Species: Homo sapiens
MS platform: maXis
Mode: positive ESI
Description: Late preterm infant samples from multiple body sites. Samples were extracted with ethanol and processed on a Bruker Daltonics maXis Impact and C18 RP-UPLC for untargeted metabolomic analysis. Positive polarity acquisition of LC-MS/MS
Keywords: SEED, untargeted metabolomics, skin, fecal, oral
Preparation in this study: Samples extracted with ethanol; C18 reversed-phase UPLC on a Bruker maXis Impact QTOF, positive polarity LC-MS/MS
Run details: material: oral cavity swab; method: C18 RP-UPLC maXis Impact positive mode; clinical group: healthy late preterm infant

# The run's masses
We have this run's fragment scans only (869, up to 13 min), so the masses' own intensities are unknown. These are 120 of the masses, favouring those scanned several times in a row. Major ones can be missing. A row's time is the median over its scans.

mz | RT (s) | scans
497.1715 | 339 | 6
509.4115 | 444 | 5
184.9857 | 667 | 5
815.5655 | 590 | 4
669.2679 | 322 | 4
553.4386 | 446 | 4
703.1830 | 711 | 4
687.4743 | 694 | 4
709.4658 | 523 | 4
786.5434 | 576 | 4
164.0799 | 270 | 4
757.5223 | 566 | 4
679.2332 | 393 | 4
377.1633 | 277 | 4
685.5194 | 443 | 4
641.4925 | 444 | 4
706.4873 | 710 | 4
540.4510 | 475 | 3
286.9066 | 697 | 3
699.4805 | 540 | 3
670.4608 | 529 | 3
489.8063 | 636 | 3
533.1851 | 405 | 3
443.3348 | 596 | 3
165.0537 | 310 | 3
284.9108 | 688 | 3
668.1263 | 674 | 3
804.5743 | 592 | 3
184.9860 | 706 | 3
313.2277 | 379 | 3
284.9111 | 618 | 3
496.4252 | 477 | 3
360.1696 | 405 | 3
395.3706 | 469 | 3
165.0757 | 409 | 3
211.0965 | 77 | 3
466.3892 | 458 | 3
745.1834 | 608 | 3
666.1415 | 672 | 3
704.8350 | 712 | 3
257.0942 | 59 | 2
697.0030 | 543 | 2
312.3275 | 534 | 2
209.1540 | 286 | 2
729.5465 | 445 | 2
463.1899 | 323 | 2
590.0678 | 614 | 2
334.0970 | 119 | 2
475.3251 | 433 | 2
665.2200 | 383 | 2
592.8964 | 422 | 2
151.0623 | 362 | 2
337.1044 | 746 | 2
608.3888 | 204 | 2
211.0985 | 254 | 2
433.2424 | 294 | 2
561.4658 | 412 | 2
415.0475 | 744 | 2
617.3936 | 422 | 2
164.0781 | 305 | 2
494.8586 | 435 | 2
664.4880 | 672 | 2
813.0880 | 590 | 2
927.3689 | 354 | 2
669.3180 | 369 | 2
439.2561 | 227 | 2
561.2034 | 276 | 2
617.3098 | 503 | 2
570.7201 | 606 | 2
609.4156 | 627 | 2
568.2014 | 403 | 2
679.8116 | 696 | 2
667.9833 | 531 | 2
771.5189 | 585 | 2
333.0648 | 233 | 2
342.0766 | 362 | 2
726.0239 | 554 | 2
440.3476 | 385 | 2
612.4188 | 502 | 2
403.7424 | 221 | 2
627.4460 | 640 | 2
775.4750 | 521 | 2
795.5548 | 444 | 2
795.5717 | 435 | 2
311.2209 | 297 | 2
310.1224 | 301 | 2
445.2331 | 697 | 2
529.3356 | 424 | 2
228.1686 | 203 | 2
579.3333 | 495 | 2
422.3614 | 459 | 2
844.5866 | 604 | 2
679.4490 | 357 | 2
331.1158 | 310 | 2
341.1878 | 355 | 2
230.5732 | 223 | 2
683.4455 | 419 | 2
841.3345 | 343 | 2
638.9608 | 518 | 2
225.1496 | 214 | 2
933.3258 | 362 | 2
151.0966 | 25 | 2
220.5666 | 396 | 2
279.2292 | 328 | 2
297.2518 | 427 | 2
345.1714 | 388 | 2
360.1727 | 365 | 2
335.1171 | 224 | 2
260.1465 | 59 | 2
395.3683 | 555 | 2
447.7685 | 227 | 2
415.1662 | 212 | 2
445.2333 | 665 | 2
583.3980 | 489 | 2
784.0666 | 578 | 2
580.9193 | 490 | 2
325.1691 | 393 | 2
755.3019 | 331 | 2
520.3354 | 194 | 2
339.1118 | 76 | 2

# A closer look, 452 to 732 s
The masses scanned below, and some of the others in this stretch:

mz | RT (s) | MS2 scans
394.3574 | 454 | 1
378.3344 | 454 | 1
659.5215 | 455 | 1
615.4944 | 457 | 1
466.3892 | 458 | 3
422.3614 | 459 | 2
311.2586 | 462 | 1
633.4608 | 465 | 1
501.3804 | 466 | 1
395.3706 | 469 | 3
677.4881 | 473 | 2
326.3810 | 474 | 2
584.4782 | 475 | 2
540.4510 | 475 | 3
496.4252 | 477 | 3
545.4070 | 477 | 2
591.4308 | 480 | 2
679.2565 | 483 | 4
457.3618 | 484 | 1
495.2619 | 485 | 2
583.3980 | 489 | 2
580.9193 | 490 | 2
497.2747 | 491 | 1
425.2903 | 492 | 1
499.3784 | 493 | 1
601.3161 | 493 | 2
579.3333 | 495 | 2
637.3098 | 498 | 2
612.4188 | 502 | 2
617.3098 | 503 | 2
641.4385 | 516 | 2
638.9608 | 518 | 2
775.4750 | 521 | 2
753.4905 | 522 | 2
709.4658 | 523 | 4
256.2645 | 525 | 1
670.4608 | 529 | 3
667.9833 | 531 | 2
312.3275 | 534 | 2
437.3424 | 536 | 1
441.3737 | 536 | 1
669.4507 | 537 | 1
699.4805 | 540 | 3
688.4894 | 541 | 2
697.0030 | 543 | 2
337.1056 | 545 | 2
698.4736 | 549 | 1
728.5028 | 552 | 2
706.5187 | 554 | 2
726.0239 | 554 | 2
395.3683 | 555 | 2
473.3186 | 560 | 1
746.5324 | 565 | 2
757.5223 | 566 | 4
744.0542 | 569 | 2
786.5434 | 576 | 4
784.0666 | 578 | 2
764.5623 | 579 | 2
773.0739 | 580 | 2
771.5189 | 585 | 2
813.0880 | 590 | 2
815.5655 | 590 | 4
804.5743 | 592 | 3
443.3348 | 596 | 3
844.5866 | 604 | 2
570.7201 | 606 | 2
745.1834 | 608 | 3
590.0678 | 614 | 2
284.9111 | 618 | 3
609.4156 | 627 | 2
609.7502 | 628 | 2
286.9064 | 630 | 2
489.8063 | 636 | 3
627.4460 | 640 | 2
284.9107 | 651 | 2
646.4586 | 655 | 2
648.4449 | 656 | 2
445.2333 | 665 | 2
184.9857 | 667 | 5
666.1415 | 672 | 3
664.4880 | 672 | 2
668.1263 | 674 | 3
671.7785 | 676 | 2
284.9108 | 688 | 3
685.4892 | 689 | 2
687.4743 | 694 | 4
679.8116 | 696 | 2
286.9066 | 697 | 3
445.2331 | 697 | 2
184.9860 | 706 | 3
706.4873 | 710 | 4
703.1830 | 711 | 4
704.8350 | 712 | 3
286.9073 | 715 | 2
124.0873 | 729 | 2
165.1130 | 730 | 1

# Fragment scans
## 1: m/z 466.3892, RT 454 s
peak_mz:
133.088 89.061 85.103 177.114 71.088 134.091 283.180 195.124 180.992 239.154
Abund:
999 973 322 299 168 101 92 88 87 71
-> Fragments with one fitting formula: 89.061 C4H9O2+, 85.103 C6H13+, 71.088 C5H11+. Commonly read as 89.061 (polyethylene glycol unit), though other structures fit.

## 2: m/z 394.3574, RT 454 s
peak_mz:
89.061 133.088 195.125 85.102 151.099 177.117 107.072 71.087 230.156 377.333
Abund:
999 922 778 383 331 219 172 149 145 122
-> Tentatively 2-[2-[2-(2-tridecoxyethoxy)ethoxy]ethoxy]ethanol, CCCCCCCCCCCCCOCCOCCOCCOCCO or a related isomer (C21H44O5, [M+NH4]+). Confidence 0.54. Class: Organooxygen compounds. This scan alone may not settle the call.
Peak formulas, by exact mass: 71.087: C5H11+; 85.102: C6H13+; 107.072: C4H11O3+; 151.099: C6H15O4+; 195.125: C8H19O5+

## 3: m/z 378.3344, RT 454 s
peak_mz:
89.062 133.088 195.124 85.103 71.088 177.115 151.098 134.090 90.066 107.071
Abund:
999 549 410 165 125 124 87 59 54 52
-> Fragments with one fitting formula: 89.062 C4H9O2+, 85.103 C6H13+, 71.088 C5H11+. Commonly read as 89.062 (polyethylene glycol unit), though other structures fit.

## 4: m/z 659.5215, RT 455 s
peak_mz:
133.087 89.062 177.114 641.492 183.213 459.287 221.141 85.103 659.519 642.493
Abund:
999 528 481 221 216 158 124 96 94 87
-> Candidate ion formulas, none certain: C36H71N2O8+ 0.45. Fragments with one fitting formula: 89.062 C4H9O2+, 85.103 C6H13+. Commonly read as 89.062 (polyethylene glycol unit), though other structures fit.

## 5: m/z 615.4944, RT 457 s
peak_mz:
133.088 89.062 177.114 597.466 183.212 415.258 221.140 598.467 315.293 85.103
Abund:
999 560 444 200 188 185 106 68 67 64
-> Tentative composition C37H68NaO5+. The call may need more than this one scan. Confidence 0.52.
Peak formulas, by exact mass: 85.103: C6H13+; 183.212: C13H27+; 315.293: C19H39O3+

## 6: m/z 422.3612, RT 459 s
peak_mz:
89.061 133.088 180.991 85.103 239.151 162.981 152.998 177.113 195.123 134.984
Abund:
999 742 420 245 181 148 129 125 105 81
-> Fragments with one fitting formula: 89.061 C4H9O2+, 85.103 C6H13+. Commonly read as 89.061 (polyethylene glycol unit), though other structures fit.

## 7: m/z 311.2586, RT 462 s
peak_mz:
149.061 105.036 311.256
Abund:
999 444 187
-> Tentative composition C19H35O3+. Another ion of the same compound would help confirm this.

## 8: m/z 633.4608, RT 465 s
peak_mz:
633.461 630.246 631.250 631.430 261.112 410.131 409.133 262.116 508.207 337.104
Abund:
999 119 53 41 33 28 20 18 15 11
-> Tentative composition C32H66NaO10+. Another ion of the same compound would help confirm this.

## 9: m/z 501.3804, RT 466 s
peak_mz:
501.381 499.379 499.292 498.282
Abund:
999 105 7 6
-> Tentative composition C26H54NaO7+. Another ion of the same compound would help confirm this.

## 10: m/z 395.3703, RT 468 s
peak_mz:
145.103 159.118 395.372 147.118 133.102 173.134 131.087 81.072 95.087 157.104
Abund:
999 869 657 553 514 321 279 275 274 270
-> C29H47+; most likely C29H50O2 as [M+H-2H2O]+. No structure assigned. Confidence 0.90. Class: Steroids and steroid derivatives.
Peak formulas, by exact mass: 81.072: C6H9+; 95.087: C7H11+; 131.087: C10H11+; 133.102: C10H13+; 145.103: C11H13+; 147.118: C11H15+; 159.118: C12H15+; 173.134: C13H17+; 395.372: C29H47+ (precursor)

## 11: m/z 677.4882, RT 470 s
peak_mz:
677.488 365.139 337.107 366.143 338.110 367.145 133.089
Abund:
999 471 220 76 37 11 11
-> Tentative composition C34H70NaO11+. Another ion of the same compound would help confirm this.

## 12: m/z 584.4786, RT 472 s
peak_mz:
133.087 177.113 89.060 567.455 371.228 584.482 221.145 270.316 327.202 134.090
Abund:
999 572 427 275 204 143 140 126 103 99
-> Tentatively CCCCCCCCCCCCCCOCCOCCOCCOCCOCCOCCOCCOCCO or a related isomer (C30H62O9, [M+NH4]+). This scan alone may not settle the call. Confidence 0.51.
Peak formulas, by exact mass: 89.060: C4H9O2+; 133.087: C6H13O3+; 177.113: C8H17O4+; 270.316: C18H40N+; 327.202: C14H31O8+; 371.228: C16H35O9+; 567.455: C30H63O9+; 584.482: C30H66NO9+ (precursor)

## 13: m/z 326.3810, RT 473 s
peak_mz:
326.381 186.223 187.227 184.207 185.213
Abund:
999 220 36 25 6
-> Tentatively Didecyl-dimethylammonium, CCCCCCCCCC[N+](C)(C)CCCCCCCCCC or a related isomer (C22H48N, [M]+). Confidence 0.66. Class: Organonitrogen compounds. This scan alone may not settle the call.
Peak formulas, by exact mass: 184.207: C12H26N+; 186.223: C12H28N+; 326.381: C22H48N+ (precursor)

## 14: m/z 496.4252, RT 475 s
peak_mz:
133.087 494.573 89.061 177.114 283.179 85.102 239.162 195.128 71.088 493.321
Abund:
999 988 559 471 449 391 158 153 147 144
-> C26H58NO7+; most likely C26H54O7 as [M+NH4]+. No structure assigned. This scan alone may not settle the call. Confidence 0.85.
Ranked candidates for C26H54O7 [M+NH4]+: 3,6,9,12,15,18-Hexaoxadotriacontan-1-ol, CCCCCCCCCCCCCCOCCOCCOCCOCCOCCOCCO 0.28; CCCCCCCCCCCCC(C)OCCOCCOCCOCCOCCOCCO (in silico) 0.05; not listed 0.67
Peak formulas, by exact mass: 85.102: C6H13+; 283.179: C12H27O7+

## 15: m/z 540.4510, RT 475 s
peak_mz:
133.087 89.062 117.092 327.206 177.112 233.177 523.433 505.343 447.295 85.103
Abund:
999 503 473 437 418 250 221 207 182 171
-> Tentatively CCCCCCCCCCCCCCOCCOCCOCCOCCOCCOCCOCCO or a related isomer (C28H58O8, [M+NH4]+). This scan alone may not settle the call. Confidence 0.60.
Peak formulas, by exact mass: 85.103: C6H13+; 117.092: C6H13O2+; 233.177: C12H25O4+; 327.206: C14H31O8+

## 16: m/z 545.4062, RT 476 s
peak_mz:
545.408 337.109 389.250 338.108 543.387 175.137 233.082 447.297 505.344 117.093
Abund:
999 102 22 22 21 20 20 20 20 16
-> Comes out with scan 15, and together they fit one molecule, C28H58O8, as [M+NH4]+ there and [M+Na]+ here. That would make the ion C28H58NaO8+.

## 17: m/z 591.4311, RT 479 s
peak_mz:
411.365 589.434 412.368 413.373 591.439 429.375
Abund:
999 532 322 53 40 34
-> Tentative composition C35H59O7+. This scan alone may not settle the call. Confidence 0.68.
Ranked candidates for C35H58O7 [M+H]+: CCC(CCC(C)C1CCC2C3C(=O)C=C4CC(OC5OC(CO)C(O)C(O)C5O)CCC4(C)C3CCC12C)C(C)C 0.18; not listed 0.82
Peak formulas, by exact mass: 411.365: C29H47O+

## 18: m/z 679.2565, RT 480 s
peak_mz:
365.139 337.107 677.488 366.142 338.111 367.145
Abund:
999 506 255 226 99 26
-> Candidate ion formulas, none certain: C33H43O15+ 0.20.

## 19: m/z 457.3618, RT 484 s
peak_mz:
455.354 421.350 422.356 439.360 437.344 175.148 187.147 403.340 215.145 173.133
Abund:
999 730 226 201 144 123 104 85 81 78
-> Tentative composition C30H47O3+. What was isolated is the M+2 isotope of that ion. Confidence 0.65.

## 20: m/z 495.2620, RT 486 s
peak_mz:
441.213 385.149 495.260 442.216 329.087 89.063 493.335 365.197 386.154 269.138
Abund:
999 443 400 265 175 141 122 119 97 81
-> Tentative composition C30H40O4P+. This scan alone may not settle the call. Some main peaks are unassigned, so the spectrum may be mixed.

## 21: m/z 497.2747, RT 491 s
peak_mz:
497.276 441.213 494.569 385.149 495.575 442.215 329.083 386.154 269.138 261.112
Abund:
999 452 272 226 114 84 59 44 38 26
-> Tentative composition C28H43NaO4P+. Another ion of the same compound would help confirm this.

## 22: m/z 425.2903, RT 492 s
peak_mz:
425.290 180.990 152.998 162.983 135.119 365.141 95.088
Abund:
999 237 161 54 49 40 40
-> Fragments with one fitting formula: 135.119 C10H15+, 95.088 C7H11+.

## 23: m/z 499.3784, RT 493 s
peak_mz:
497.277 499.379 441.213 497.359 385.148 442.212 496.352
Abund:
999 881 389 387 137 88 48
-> Tentative composition C32H51O4+. This scan alone may not settle the call.

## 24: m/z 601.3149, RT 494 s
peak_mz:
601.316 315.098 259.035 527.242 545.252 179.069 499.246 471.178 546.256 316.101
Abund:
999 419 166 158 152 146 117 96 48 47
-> C28H51NaO10P+; most likely C28H51O10P as [M+Na]+. No structure assigned. This scan alone may not settle the call. Confidence 0.79.
Peak formulas, by exact mass: 179.069: C8H12NaO3+; 471.178: C20H33NaO9P+; 527.242: C24H41NaO9P+; 545.252: C24H43NaO10P+; 601.316: C28H51NaO10P+ (precursor)

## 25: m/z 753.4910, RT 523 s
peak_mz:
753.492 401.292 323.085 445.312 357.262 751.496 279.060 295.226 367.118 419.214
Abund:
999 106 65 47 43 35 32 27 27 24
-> Tentative composition C36H75NaO12P+. Confidence 0.51.
Ranked candidates for C36H75O12P [M+Na]+: CCCCCCCCCCOCCOCCOCCOCCOP(=O)(O)OCCOCCOCCOCCOCCCCCCCCCC 0.16; not listed 0.84

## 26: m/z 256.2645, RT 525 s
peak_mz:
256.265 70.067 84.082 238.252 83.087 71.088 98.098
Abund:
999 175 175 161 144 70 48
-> C16H34NO+; most likely C16H33NO as [M+H]+. No structure assigned. Confidence 0.95.
Peak formulas, by exact mass: 70.067: C4H8N+; 83.087: C6H11+; 84.082: C5H10N+; 98.098: C6H12N+; 238.252: C16H32N+; 256.265: C16H34NO+ (precursor)

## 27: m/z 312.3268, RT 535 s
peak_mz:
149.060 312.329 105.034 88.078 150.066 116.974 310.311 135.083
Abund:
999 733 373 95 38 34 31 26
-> Ion formula C20H42NO+; adduct and structure open. This scan alone may not settle the call.

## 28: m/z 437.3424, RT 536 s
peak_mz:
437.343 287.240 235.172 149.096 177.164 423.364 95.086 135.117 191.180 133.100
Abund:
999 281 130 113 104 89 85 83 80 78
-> Ion formula C30H45O2+; adduct and structure open. Confidence 0.92.
Peak formulas, by exact mass: 95.086: C7H11+; 133.100: C10H13+; 135.117: C10H15+; 149.096: C10H13O+; 177.164: C13H21+; 191.180: C14H23+; 235.172: C15H23O2+; 287.240: C20H31O+; 437.343: C30H45O2+ (precursor)

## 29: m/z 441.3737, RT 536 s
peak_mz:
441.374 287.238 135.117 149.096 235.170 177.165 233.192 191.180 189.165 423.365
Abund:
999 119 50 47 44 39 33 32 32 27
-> Tentative: 11-oxo-alpha-amyrin (C30H48O2, [M+H]+), CC1(C)C(O)CCC2(C)C1CCC1(C)C2C(=O)C=C2C3C(C)C(C)CCC3(C)CCC21C, or a close isomer. Class: Lipids and lipid-like molecules > Prenol lipids.
Peak formulas, by exact mass: 135.117: C10H15+; 149.096: C10H13O+; 177.165: C13H21+; 189.165: C14H21+; 191.180: C14H23+; 233.192: C16H25O+; 235.170: C15H23O2+; 287.238: C20H31O+; 423.365: C30H47O+; 441.374: C30H49O2+ (precursor)

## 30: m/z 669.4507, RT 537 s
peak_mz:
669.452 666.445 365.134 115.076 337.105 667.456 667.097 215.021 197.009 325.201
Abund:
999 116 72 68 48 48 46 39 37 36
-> Tentative composition C35H67NaO8P+. Another ion of the same compound would help confirm this.

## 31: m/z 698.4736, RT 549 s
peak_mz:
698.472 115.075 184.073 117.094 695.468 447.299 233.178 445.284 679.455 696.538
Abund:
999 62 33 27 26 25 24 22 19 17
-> Lipid: PC 30:4 (C38H68NO8P, [M+H]+).
Peak formulas, by exact mass: 115.075: C6H11O2+; 184.073: C5H15NO4P+; 233.178: C12H25O4+; 698.472: C38H69NO8P+ (precursor)

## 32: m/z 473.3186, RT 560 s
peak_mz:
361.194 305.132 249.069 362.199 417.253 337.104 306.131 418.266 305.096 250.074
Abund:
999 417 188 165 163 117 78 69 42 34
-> C29H46O3P+; most likely C29H45O3P as [M+H]+. No structure assigned. Confidence 0.94. Class: Benzene and substituted derivatives.
Ranked candidates for C29H45O3P [M+H]+: CC(C)(C)c1ccc(OP(C)(=O)Oc2ccc(C(C)(C)C)cc2C(C)(C)C)c(C(C)(C)C)c1 0.25; bis(2,4-ditert-butylphenyl) methyl phosphite, COP(Oc1ccc(C(C)(C)C)cc1C(C)(C)C)Oc1ccc(C(C)(C)C)cc1C(C)(C)C 0.14; Cc1cc(C(C)(C)C)c(OP(O)Oc2ccc(C(C)(C)C)cc2C(C)(C)C)c(C(C)(C)C)c1 0.11; not listed 0.50
Peak formulas, by exact mass: 305.132: C17H22O3P+; 361.194: C21H30O3P+; 417.253: C25H38O3P+

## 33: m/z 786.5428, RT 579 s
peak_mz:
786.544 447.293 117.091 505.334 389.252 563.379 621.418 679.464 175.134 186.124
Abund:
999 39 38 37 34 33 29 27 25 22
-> Likely the lipid PC O-36:6 (C44H78NO7P, [M+Na]+). Another ion of the same compound would help confirm this. Confidence 0.74.
Peak formulas, by exact mass: 117.091: C6H13O2+; 175.134: C9H19O3+; 186.124: C11H17NNa+; 786.544: C44H78NNaO7P+ (precursor)

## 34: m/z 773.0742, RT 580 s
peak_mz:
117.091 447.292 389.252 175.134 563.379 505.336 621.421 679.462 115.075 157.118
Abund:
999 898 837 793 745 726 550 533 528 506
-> Unassigned.

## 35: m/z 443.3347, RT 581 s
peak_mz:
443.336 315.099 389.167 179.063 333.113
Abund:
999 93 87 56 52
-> Tentative composition C30H44NaO+. Another ion of the same compound would help confirm this.

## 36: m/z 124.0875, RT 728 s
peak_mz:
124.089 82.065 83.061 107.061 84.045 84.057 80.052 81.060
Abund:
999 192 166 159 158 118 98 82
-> Ion formula C6H10N3+; adduct and structure open. Confidence 1.00. Class: Diazines.
Peak formulas, by exact mass: 82.065: C5H8N+; 83.061: C4H7N2+; 84.057: C3H6N3+; 107.061: C6H7N2+; 124.089: C6H10N3+ (precursor)

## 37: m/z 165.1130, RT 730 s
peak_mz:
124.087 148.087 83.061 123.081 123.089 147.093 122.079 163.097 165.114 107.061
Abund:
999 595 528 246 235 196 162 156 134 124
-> Tentative composition C8H13N4+. Confidence 0.81.
Peak formulas, by exact mass: 83.061: C4H7N2+; 107.061: C6H7N2+; 124.087: C6H10N3+; 148.087: C8H10N3+; 165.114: C8H13N4+ (precursor)

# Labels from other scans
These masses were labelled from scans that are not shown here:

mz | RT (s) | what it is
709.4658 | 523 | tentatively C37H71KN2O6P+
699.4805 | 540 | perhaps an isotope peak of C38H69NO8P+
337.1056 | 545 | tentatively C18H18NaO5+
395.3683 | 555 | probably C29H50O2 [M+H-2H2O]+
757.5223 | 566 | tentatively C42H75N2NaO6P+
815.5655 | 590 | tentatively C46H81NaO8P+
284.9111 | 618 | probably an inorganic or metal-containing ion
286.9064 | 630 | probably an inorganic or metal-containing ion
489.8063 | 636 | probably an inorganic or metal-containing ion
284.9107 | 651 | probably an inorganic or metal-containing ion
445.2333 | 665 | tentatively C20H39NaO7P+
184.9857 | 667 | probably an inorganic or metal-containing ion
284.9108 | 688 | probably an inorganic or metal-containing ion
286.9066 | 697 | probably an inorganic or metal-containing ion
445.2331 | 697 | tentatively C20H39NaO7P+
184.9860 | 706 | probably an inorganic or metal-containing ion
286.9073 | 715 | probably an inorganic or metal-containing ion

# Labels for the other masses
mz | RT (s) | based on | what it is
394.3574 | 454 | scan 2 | tentatively 2-[2-[2-(2-tridecoxyethoxy)ethoxy]ethoxy]ethanol or an isomer, C21H44O5 [M+NH4]+, usually a lab contaminant
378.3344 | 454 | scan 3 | no label
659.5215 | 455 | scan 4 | no label
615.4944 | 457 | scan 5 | tentatively C37H68NaO5+
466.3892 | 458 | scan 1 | no label
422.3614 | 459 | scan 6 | no label
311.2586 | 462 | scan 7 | tentatively C19H35O3+
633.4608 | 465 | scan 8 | tentatively C32H66NaO10+
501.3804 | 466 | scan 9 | tentatively C26H54NaO7+
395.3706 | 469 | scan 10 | probably C29H50O2 [M+H-2H2O]+
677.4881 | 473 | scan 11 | tentatively C34H70NaO11+
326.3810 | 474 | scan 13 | tentatively Didecyl-dimethylammonium or an isomer, C22H48N [M]+, usually a lab contaminant
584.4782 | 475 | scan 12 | tentatively CCCCCCCCCCCCCCOCCOCCOCCOCCOCCOCCOCCOCCO or an isomer, C30H62O9 [M+NH4]+, usually a lab contaminant
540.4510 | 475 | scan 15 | tentatively CCCCCCCCCCCCCCOCCOCCOCCOCCOCCOCCOCCO or an isomer, C28H58O8 [M+NH4]+, usually a lab contaminant
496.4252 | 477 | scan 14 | probably C26H54O7 [M+NH4]+
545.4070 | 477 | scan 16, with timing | probably [M+Na]+ of the molecule that gives 540.4510 (tentatively CCCCCCCCCCCCCCOCCOCCOCCOCCOCCOCCOCCO or an isomer), usually a lab contaminant
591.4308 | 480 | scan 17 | tentatively C35H59O7+
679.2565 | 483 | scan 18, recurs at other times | no label (perhaps background, or a peak's tail)
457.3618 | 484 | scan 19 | perhaps an isotope peak of C30H47O3+
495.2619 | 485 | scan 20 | tentatively C30H40O4P+ (the spectrum may be mixed)
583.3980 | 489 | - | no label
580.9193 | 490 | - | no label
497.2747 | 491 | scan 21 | tentatively C28H43NaO4P+
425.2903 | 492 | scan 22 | no label
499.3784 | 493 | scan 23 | tentatively C32H51O4+
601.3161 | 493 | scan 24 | probably C28H51O10P [M+Na]+
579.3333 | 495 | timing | probably [M+H]+ of the molecule that gives 601.3161 (C28H51O10P)
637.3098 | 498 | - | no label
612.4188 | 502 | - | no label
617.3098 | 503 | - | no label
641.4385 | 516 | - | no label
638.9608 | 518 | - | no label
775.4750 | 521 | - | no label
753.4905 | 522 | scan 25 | tentatively C36H75NaO12P+
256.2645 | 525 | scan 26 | probably C16H33NO [M+H]+
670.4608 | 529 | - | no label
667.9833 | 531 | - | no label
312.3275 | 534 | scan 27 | probably C20H42NO+
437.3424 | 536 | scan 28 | C30H45O2+
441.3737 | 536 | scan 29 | tentatively 11-oxo-alpha-amyrin or an isomer, C30H48O2 [M+H]+
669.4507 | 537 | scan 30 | tentatively C35H67NaO8P+
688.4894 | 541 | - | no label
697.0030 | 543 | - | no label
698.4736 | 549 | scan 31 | PC 30:4, C38H68NO8P [M+H]+
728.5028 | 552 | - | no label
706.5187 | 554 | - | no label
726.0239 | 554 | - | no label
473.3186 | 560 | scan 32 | probably C29H45O3P [M+H]+
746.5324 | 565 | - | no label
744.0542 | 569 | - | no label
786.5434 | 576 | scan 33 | likely PC O-36:6, C44H78NO7P [M+Na]+
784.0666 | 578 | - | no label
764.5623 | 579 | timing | probably [M+H]+ of the molecule that gives 786.5434 (likely PC O-36:6)
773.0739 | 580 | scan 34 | no label
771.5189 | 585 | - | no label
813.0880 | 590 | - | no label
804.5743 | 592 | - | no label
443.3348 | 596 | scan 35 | tentatively C30H44NaO+
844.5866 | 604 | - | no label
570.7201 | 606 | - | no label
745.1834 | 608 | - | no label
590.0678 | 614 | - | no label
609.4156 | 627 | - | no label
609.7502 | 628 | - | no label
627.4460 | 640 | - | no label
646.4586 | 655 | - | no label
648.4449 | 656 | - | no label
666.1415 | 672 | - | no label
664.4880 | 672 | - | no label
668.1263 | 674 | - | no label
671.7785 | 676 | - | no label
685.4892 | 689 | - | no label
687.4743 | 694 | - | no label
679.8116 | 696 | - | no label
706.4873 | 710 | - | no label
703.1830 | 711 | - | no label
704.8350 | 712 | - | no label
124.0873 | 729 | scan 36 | C6H10N3+
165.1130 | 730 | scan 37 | tentatively C8H13N4+

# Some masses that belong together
- At 475 s, 2 masses probably come from one molecule, tentatively CCCCCCCCCCCCCCOCCOCCOCCOCCOCCOCCOCCO or an isomer (C28H58O8), usually a lab contaminant: 540.4510 [M+NH4]+ and 545.4070 [M+Na]+.
- At 493 s, 2 masses probably come from one molecule, C28H51O10P: 601.3161 [M+Na]+ and 579.3333 [M+H]+.
- At 576 s, 2 masses probably come from one molecule, likely PC O-36:6 (C44H78NO7P): 786.5434 [M+Na]+ and 764.5623 [M+H]+.